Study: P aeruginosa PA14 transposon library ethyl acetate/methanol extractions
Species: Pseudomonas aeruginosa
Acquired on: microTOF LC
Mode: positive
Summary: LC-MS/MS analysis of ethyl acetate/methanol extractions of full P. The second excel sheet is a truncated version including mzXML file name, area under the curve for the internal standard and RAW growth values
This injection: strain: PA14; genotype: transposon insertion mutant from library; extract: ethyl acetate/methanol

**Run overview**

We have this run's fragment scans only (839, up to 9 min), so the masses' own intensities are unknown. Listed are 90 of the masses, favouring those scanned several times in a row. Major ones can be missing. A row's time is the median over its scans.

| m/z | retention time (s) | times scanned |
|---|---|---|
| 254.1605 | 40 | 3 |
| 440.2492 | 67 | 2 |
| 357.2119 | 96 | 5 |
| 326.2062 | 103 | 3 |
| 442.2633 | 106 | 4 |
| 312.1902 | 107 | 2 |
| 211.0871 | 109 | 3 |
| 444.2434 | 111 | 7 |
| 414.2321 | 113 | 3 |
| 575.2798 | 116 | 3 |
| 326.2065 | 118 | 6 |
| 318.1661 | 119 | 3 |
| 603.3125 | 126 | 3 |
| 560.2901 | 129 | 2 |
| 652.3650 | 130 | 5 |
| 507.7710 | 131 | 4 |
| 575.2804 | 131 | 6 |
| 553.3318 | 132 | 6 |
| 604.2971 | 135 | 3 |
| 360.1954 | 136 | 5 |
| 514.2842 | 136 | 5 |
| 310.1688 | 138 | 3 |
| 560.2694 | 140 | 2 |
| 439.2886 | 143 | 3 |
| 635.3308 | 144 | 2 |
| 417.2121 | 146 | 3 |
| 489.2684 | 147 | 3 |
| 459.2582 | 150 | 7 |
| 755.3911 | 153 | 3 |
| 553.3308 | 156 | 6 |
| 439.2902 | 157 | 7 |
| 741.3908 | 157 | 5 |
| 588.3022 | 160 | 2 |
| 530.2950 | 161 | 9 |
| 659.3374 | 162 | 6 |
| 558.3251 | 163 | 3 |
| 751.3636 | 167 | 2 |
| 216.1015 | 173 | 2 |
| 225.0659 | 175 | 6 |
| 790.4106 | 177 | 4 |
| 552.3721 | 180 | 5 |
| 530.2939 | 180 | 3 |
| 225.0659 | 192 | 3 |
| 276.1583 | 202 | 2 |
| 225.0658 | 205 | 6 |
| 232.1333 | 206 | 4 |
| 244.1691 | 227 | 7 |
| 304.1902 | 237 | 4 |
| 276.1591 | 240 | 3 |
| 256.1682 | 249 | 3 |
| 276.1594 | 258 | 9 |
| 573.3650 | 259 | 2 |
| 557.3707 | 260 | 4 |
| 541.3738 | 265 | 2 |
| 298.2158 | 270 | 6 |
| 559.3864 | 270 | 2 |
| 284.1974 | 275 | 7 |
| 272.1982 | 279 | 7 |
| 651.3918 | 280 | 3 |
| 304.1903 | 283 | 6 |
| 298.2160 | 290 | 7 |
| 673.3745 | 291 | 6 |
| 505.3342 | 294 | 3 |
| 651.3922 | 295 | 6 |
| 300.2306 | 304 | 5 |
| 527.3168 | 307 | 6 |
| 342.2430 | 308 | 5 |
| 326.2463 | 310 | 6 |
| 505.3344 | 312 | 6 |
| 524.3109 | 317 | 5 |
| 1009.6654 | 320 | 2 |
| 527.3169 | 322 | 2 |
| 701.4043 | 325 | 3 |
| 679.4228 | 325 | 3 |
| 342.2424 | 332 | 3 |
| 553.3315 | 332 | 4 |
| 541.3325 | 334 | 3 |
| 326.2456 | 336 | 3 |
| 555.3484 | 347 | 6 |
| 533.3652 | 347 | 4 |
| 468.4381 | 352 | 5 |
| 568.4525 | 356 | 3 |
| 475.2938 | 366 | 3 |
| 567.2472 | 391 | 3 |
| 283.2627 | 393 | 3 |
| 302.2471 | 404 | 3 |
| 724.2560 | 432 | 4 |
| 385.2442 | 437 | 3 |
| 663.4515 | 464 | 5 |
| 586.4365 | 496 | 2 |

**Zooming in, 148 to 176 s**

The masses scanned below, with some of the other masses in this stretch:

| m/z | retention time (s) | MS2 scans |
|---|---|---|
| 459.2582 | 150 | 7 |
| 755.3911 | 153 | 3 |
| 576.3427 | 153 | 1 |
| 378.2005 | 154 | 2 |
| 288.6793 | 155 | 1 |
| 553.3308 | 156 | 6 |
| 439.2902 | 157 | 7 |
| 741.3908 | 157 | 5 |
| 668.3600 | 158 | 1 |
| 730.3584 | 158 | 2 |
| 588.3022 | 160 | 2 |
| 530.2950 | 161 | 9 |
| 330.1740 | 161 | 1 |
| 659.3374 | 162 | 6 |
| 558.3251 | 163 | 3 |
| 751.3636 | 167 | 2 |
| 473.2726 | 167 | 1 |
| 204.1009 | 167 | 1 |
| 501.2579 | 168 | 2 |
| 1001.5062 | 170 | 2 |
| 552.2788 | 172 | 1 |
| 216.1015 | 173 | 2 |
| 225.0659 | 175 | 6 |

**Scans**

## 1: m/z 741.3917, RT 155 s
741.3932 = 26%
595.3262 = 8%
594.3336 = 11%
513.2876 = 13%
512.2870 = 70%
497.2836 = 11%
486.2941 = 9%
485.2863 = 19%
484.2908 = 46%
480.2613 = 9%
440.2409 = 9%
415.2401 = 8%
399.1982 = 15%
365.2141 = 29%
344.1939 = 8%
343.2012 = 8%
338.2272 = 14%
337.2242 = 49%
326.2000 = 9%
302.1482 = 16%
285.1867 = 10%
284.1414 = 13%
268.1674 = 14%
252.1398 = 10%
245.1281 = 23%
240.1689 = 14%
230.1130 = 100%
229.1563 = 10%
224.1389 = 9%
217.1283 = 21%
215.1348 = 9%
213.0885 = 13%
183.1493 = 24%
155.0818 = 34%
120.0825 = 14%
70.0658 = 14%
[M+H]+ of C36H52N8O9; a weak lead is CCC(C)C(NC(=O)C1CCCN1C(=O)CNC(=O)C1CCCN1C(=O)C(N)Cc1ccccc1)C(=O)N1CCCC1C(=O)NC(CC(N)=O)C(=O)O or something close to it. Class: Polypeptides.
Peak assignments: 70.0658 C4H8N+; 120.0825 C8H10N+; 155.0818 C7H11N2O2+; 183.1493 C10H19N2O+; 217.1283 C8H17N4O3+; 224.1389 C11H18N3O2+; 741.3932 C36H53N8O9+ precursor

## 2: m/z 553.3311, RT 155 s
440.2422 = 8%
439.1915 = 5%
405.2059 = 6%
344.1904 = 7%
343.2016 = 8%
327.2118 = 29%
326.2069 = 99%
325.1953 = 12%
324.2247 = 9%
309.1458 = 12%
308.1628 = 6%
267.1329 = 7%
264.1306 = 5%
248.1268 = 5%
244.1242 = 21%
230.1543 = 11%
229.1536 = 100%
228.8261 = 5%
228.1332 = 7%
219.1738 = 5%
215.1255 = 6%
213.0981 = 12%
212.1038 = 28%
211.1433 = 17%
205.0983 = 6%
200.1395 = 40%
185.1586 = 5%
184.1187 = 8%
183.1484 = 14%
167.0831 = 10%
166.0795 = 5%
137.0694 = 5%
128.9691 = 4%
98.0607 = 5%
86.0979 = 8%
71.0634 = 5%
Ion formula probably C26H45N6O7+. A better scan would help confirm this.
Ranked candidates for C26H44N6O7 [M+H]+: CCC(C)C(NC(=O)C(N)CC(N)=O)C(=O)N1CCCC1C(=O)N1CCCC1C(=O)NC(CC(C)C)C(=O)O 0.22; CCC(C)C(NC(=O)C1CCCN1C(=O)C1CCCN1C(=O)C(NC(=O)C(N)CC(N)=O)C(C)CC)C(=O)O (in silico) 0.06; none of these 0.72
Peak assignments: 86.0979 C5H12N+; 98.0607 C5H8NO+; 167.0831 C8H11N2O2+; 183.1484 C10H19N2O+; 184.1187 C7H14N5O+; 200.1395 C9H18N3O2+; 205.0983 C11H13N2O2+; 211.1433 C11H19N2O2+; 212.1038 C9H14N3O3+; 219.1738 C15H23O+; 228.1332 C10H18N3O3+; 229.1536 C11H21N2O3+; 244.1242 C5H18N5O6+; 264.1306 C8H18N5O5+; 308.1628 C15H22N3O4+; 309.1458 C15H21N2O5+; 344.1904 C14H26N5O5+; 439.1915 C18H27N6O7+

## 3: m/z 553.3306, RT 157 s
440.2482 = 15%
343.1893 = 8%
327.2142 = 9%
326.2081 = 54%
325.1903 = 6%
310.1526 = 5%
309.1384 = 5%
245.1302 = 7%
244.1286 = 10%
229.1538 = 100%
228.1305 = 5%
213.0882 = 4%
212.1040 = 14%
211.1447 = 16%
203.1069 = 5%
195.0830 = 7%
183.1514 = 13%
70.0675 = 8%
[M+H]+ of C26H44N6O7; a weak lead is CCC(C)C(NC(=O)C(N)CC(N)=O)C(=O)N1CCCC1C(=O)N1CCCC1C(=O)NC(CC(C)C)C(=O)O or something close to it. Class: Polypeptides. A better scan would help confirm this.
Ranked candidates for C26H44N6O7 [M+H]+: CCC(C)C(NC(=O)C(N)CC(N)=O)C(=O)N1CCCC1C(=O)N1CCCC1C(=O)NC(CC(C)C)C(=O)O 0.28; CCC(C)C(NC(=O)C1CCCN1C(=O)C1CCCN1C(=O)C(NC(=O)C(N)CC(N)=O)C(C)CC)C(=O)O (in silico) 0.08; none of these 0.64
Peak assignments: 203.1069 C13H15O2+; 211.1447 C11H19N2O2+; 212.1040 C9H14N3O3+; 228.1305 C5H18N5O5+; 229.1538 C11H21N2O3+; 244.1286 C10H18N3O4+; 309.1384 C10H21N4O7+; 310.1526 C13H20N5O4+; 325.1903 C15H25N4O4+; 440.2482 C20H34N5O6+

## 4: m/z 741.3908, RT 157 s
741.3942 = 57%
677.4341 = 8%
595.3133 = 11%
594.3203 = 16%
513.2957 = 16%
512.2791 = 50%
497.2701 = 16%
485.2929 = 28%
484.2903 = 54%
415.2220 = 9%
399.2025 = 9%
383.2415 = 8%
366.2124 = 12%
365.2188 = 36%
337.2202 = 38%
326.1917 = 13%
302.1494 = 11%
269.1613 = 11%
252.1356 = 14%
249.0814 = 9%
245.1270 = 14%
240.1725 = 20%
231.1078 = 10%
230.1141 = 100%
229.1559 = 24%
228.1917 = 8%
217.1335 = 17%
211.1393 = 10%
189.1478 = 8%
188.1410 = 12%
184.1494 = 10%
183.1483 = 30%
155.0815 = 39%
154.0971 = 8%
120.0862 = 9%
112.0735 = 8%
[M+H]+ of C36H52N8O9; a weak lead is CCC(C)C(NC(=O)C1CCCN1C(=O)CNC(=O)C1CCCN1C(=O)C(N)Cc1ccccc1)C(=O)N1CCCC1C(=O)NC(CC(N)=O)C(=O)O or something close to it.
Peak assignments: 154.0971 C7H12N3O+; 155.0815 C7H11N2O2+; 183.1483 C10H19N2O+; 217.1335 C13H17N2O+; 228.1917 C9H22N7+; 741.3942 C36H53N8O9+ precursor

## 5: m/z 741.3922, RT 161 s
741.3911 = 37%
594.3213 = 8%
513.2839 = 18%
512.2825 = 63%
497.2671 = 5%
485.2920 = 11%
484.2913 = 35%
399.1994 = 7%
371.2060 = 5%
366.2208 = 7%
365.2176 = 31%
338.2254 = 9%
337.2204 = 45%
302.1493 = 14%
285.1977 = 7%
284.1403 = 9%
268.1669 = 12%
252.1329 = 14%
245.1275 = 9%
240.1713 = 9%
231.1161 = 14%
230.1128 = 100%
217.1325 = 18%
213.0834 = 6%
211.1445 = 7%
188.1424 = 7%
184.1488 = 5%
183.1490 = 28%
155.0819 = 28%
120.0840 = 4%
[M+H]+ of C36H52N8O9; a weak lead is CCC(C)C(NC(=O)C1CCCN1C(=O)CNC(=O)C1CCCN1C(=O)C(N)Cc1ccccc1)C(=O)N1CCCC1C(=O)NC(CC(N)=O)C(=O)O or something close to it.
Peak assignments: 155.0819 C7H11N2O2+; 183.1490 C10H19N2O+; 188.1424 C13H18N+; 211.1445 C11H19N2O2+; 217.1325 C13H17N2O+; 240.1713 C12H22N3O2+; 741.3911 C36H53N8O9+ precursor

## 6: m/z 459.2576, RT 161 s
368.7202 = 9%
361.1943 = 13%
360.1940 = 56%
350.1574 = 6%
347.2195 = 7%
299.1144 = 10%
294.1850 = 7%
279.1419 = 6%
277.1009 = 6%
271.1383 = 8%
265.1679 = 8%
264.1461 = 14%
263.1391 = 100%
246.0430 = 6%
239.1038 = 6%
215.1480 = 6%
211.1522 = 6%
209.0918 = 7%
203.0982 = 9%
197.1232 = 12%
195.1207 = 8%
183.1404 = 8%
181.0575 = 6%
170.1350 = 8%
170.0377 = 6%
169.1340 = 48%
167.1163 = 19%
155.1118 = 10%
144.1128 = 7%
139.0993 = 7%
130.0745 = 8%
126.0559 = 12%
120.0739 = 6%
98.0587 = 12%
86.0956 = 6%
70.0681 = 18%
Ion formula probably C24H35N4O5+.
Ranked candidates for C24H34N4O5 [M+H]+: CC(C)C(N)C(=O)N1CCCC1C(=O)N1CCCC1C(=O)NC(Cc1ccccc1)C(=O)O (in silico) 0.11; none of these 0.89
Peak assignments: 86.0956 C5H12N+; 126.0559 C6H8NO2+; 144.1128 C6H14N3O+; 167.1163 C9H15N2O+; 169.1340 C9H17N2O+; 197.1232 C5H17N4O4+; 209.0918 C10H13N2O3+; 215.1480 C9H19N4O2+; 263.1391 C14H19N2O3+; 271.1383 C11H19N4O4+; 279.1419 C13H19N4O3+; 294.1850 C20H24NO+; 299.1144 C15H15N4O3+; 360.1940 C19H26N3O4+

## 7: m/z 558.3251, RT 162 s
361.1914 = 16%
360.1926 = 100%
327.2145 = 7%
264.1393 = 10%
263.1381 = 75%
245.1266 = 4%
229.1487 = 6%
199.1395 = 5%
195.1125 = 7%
[M+H]+ of C29H43N5O6; probably CC(C)C(N)C(=O)NC(C(=O)N1CCCC1C(=O)N1CCCC1C(=O)NC(Cc1ccccc1)C(=O)O)C(C)C or a near isomer. Class: Polypeptides.
Peak assignments: 195.1125 C10H15N2O2+; 360.1926 C19H26N3O4+

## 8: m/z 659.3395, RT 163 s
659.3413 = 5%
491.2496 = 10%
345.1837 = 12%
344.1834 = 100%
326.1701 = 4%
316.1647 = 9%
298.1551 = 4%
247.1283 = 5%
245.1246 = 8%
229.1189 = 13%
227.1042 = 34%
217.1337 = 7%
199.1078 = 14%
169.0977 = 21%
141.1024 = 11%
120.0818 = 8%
C32H47N6O9+; most likely C32H46N6O9 as [M+H]+. No structure assigned. Class: Carboxylic acids and derivatives.
Ranked candidates for C32H46N6O9 [M+H]+: CC(N)C(=O)N1CCCC1C(=O)NC(Cc1ccccc1)C(=O)N1CCCC1C(=O)NC(CCC(=O)O)C(=O)NC(C(=O)O)C(C)C (in silico) 0.23; none of these 0.77
Peak assignments: 120.0818 C8H10N+; 141.1024 C7H13N2O+; 169.0977 C8H13N2O2+; 199.1078 C9H15N2O3+; 217.1337 C13H17N2O+; 245.1246 C9H17N4O4+; 298.1551 C17H20N3O2+; 659.3413 C32H47N6O9+ precursor

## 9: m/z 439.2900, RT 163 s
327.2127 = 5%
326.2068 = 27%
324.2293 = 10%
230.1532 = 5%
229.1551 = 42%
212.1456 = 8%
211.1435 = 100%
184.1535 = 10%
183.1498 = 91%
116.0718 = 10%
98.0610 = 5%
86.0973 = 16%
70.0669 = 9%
C22H39N4O5+; most likely C22H38N4O5 as [M+H]+. No structure assigned. Class: Polypeptides.
Ranked candidates for C22H38N4O5 [M+H]+: CC(C)CC(N)C(=O)N1CCCC1C(=O)NC(CC(C)C)C(=O)N1CCCC1C(=O)O (in silico) 0.07; CCC(C)C(N)C(=O)N1CCCC1C(=O)NC(CC(C)C)C(=O)N1CCCC1C(=O)O (in silico) 0.04; CCC(C)C(NC(=O)C1CCCN1C(=O)C(N)CC(C)C)C(=O)N1CCCC1C(=O)O (in silico) 0.03; none of these 0.86
Peak assignments: 70.0669 C4H8N+; 86.0973 C5H12N+; 98.0610 C5H8NO+; 116.0718 C5H10NO2+; 183.1498 C10H19N2O+; 211.1435 C11H19N2O2+; 229.1551 C11H21N2O3+; 230.1532 C15H20NO+; 324.2293 C17H30N3O3+; 326.2068 C16H28N3O4+

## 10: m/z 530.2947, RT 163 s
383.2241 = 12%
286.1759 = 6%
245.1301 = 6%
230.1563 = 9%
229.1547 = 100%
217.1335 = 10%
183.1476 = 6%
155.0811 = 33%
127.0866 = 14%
C27H40N5O6+; most likely C27H39N5O6 as [M+H]+. No structure assigned. Class: Polypeptides.
Ranked candidates for C27H39N5O6 [M+H]+: CCC(C)C(NC(=O)C1CCCN1C(=O)C(Cc1ccccc1)NC(=O)C1CCCN1C(=O)CN)C(=O)O 0.49; CC(C)CC(NC(=O)C1CCCN1C(=O)C(Cc1ccccc1)NC(=O)C1CCCN1C(=O)CN)C(=O)O 0.21; none of these 0.30
Peak assignments: 127.0866 C6H11N2O+; 155.0811 C7H11N2O2+; 217.1335 C13H17N2O+; 229.1547 C11H21N2O3+; 286.1759 C13H24N3O4+

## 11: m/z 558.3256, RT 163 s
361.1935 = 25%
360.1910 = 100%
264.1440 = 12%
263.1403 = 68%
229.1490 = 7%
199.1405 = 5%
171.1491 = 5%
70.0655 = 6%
[M+H]+ of C29H43N5O6; probably CC(C)C(N)C(=O)NC(C(=O)N1CCCC1C(=O)N1CCCC1C(=O)NC(Cc1ccccc1)C(=O)O)C(C)C or a near isomer. Class: Polypeptides.
Peak assignments: 70.0655 C4H8N+; 171.1491 C9H19N2O+

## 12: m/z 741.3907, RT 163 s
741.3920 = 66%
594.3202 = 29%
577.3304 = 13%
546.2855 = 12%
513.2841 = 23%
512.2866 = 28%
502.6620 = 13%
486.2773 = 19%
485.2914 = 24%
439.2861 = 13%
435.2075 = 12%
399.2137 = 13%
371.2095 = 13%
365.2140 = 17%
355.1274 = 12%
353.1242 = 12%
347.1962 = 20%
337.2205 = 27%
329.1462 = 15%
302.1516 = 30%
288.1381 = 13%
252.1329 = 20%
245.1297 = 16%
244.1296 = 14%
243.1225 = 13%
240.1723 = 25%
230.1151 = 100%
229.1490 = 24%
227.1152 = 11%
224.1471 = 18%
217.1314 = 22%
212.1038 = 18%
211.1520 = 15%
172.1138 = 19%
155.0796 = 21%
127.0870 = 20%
Ion formula probably C36H53N8O9+.
Ranked candidates for C36H52N8O9 [M+H]+: CCC(C)C(NC(=O)C1CCCN1C(=O)CNC(=O)C1CCCN1C(=O)C(N)Cc1ccccc1)C(=O)N1CCCC1C(=O)NC(CC(N)=O)C(=O)O 0.32; none of these 0.68
Peak assignments: 127.0870 C6H11N2O+; 172.1138 C12H14N+; 212.1038 C9H14N3O3+; 741.3920 C36H53N8O9+ precursor

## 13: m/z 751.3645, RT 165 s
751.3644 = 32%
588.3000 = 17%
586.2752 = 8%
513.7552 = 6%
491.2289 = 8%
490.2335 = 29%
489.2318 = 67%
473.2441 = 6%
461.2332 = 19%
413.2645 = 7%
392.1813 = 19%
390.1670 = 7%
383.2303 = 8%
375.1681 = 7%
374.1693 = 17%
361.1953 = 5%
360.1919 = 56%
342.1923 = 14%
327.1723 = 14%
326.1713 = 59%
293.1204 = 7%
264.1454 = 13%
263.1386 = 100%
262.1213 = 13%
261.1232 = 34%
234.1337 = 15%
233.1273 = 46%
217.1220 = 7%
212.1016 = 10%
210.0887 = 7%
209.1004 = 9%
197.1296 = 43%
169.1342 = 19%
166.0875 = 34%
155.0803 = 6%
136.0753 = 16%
Ion formula probably C38H51N6O10+. A better scan would help confirm this.
Ranked candidates for C38H50N6O10 [M+H]+: CC(C)C(NC(=O)C1CCCN1C(=O)C(N)Cc1ccc(O)cc1)C(=O)NC(CCC(=O)O)C(=O)N1CCCC1C(=O)NC(Cc1ccccc1)C(=O)O 0.49; none of these 0.51
Peak assignments: 136.0753 C8H10NO+; 166.0875 C9H12NO2+; 169.1342 C9H17N2O+; 197.1296 C10H17N2O2+; 212.1016 C9H14N3O3+; 233.1273 C13H17N2O2+; 261.1232 C14H17N2O3+; 263.1386 C14H19N2O3+; 751.3644 C38H51N6O10+ precursor

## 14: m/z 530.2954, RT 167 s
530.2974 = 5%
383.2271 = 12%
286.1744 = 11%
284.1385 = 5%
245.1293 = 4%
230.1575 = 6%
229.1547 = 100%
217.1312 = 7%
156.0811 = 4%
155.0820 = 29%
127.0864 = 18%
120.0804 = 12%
C27H40N5O6+; most likely C27H39N5O6 as [M+H]+. No structure assigned. Class: Polypeptides.
Ranked candidates for C27H39N5O6 [M+H]+: CCC(C)C(NC(=O)C1CCCN1C(=O)C(Cc1ccccc1)NC(=O)C1CCCN1C(=O)CN)C(=O)O 0.49; CC(C)CC(NC(=O)C1CCCN1C(=O)C(Cc1ccccc1)NC(=O)C1CCCN1C(=O)CN)C(=O)O 0.21; none of these 0.30
Peak assignments: 120.0804 C8H10N+; 127.0864 C6H11N2O+; 155.0820 C7H11N2O2+; 156.0811 C11H10N+; 229.1547 C11H21N2O3+; 245.1293 C14H17N2O2+; 530.2974 C27H40N5O6+ precursor

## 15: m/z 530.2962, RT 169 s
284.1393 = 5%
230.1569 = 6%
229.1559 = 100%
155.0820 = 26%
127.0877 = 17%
C27H40N5O6+; most likely C27H39N5O6 as [M+H]+. No structure assigned. Class: Polypeptides.
Ranked candidates for C27H39N5O6 [M+H]+: CCC(C)C(NC(=O)C1CCCN1C(=O)C(Cc1ccccc1)NC(=O)C1CCCN1C(=O)CN)C(=O)O 0.49; CC(C)CC(NC(=O)C1CCCN1C(=O)C(Cc1ccccc1)NC(=O)C1CCCN1C(=O)CN)C(=O)O 0.21; none of these 0.30
Peak assignments: 127.0877 C6H11N2O+; 155.0820 C7H11N2O2+; 284.1393 C16H18N3O2+

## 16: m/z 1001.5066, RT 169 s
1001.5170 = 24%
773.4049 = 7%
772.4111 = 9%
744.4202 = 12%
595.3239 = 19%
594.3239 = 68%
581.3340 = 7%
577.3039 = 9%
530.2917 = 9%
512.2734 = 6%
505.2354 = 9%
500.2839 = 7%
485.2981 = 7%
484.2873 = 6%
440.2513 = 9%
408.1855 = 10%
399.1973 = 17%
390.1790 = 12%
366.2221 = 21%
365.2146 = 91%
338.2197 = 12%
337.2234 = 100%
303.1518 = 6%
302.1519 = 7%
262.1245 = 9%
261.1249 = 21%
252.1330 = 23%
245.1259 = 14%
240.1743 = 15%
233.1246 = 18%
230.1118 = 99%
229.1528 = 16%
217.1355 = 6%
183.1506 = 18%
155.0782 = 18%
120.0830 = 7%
C50H69N10O12+; most likely C50H68N10O12 as [M+H]+. No structure assigned. Class: Carboxylic acids and derivatives.
Peak assignments: 183.1506 C10H19N2O+; 217.1355 C13H17N2O+; 240.1743 C17H22N+; 1001.5170 C50H69N10O12+ precursor

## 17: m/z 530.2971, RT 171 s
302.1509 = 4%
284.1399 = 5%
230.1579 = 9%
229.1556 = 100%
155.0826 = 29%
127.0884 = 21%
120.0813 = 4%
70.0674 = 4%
C27H40N5O6+; most likely C27H39N5O6 as [M+H]+. No structure assigned. Class: Polypeptides.
Ranked candidates for C27H39N5O6 [M+H]+: CCC(C)C(NC(=O)C1CCCN1C(=O)C(Cc1ccccc1)NC(=O)C1CCCN1C(=O)CN)C(=O)O 0.49; CC(C)CC(NC(=O)C1CCCN1C(=O)C(Cc1ccccc1)NC(=O)C1CCCN1C(=O)CN)C(=O)O 0.21; none of these 0.30
Peak assignments: 120.0813 C8H10N+; 127.0884 C6H11N2O+; 155.0826 C7H11N2O2+; 229.1556 C11H21N2O3+; 302.1509 C16H20N3O3+

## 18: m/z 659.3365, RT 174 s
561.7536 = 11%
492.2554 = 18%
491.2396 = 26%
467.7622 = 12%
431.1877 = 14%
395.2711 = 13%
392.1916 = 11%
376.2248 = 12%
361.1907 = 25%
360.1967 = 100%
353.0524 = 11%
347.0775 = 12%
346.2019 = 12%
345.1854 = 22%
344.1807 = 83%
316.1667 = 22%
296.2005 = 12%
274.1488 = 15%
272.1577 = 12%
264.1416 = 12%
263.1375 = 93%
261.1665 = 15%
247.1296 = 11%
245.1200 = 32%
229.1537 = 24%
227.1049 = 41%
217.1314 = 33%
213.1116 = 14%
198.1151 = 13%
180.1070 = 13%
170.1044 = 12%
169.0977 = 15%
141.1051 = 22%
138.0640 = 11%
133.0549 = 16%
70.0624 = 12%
C32H47N6O9+; most likely C32H46N6O9 as [M+H]+. No structure assigned. A better scan would help confirm this.
Ranked candidates for C32H46N6O9 [M+H]+: CC(N)C(=O)N1CCCC1C(=O)NC(Cc1ccccc1)C(=O)N1CCCC1C(=O)NC(CCC(=O)O)C(=O)NC(C(=O)O)C(C)C (in silico) 0.19; none of these 0.81
Peak assignments: 169.0977 C8H13N2O2+; 170.1044 C6H12N5O+; 229.1537 C11H21N2O3+; 274.1488 C10H20N5O4+; 296.2005 C20H26NO+

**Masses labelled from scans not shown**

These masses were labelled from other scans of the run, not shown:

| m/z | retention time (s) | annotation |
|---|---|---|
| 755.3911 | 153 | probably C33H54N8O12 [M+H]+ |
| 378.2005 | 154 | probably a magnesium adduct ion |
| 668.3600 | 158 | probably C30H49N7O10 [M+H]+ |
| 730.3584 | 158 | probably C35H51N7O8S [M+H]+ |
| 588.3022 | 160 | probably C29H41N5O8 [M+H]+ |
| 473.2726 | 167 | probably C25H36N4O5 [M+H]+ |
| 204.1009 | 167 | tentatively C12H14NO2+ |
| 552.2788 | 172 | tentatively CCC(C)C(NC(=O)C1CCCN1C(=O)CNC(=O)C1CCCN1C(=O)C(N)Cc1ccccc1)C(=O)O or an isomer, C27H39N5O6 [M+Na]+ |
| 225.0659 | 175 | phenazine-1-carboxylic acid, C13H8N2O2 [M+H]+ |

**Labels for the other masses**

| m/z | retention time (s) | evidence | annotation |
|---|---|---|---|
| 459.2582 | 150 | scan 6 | tentatively C24H35N4O5+ |
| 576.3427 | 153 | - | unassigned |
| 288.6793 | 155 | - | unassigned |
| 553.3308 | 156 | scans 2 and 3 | tentatively CCC(C)C(NC(=O)C(N)CC(N)=O)C(=O)N1CCCC1C(=O)N1CCCC1C(=O)NC(CC(C)C)C(=O)O or an isomer, C26H44N6O7 [M+H]+ |
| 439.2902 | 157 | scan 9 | probably C22H38N4O5 [M+H]+ |
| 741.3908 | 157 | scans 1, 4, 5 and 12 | tentatively CCC(C)C(NC(=O)C1CCCN1C(=O)CNC(=O)C1CCCN1C(=O)C(N)Cc1ccccc1)C(=O)N1CCCC1C(=O)NC(CC(N)=O)C(=O)O or an isomer, C36H52N8O9 [M+H]+ |
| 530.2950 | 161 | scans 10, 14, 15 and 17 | probably C27H39N5O6 [M+H]+ |
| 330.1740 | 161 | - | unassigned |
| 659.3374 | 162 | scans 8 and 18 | probably C32H46N6O9 [M+H]+ |
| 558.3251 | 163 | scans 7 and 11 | likely CC(C)C(N)C(=O)NC(C(=O)N1CCCC1C(=O)N1CCCC1C(=O)NC(Cc1ccccc1)C(=O)O)C(C)C or an isomer, C29H43N5O6 [M+H]+ |
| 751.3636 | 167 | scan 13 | tentatively C38H51N6O10+ |
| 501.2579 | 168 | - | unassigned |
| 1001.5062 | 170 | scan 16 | probably C50H68N10O12 [M+H]+ |
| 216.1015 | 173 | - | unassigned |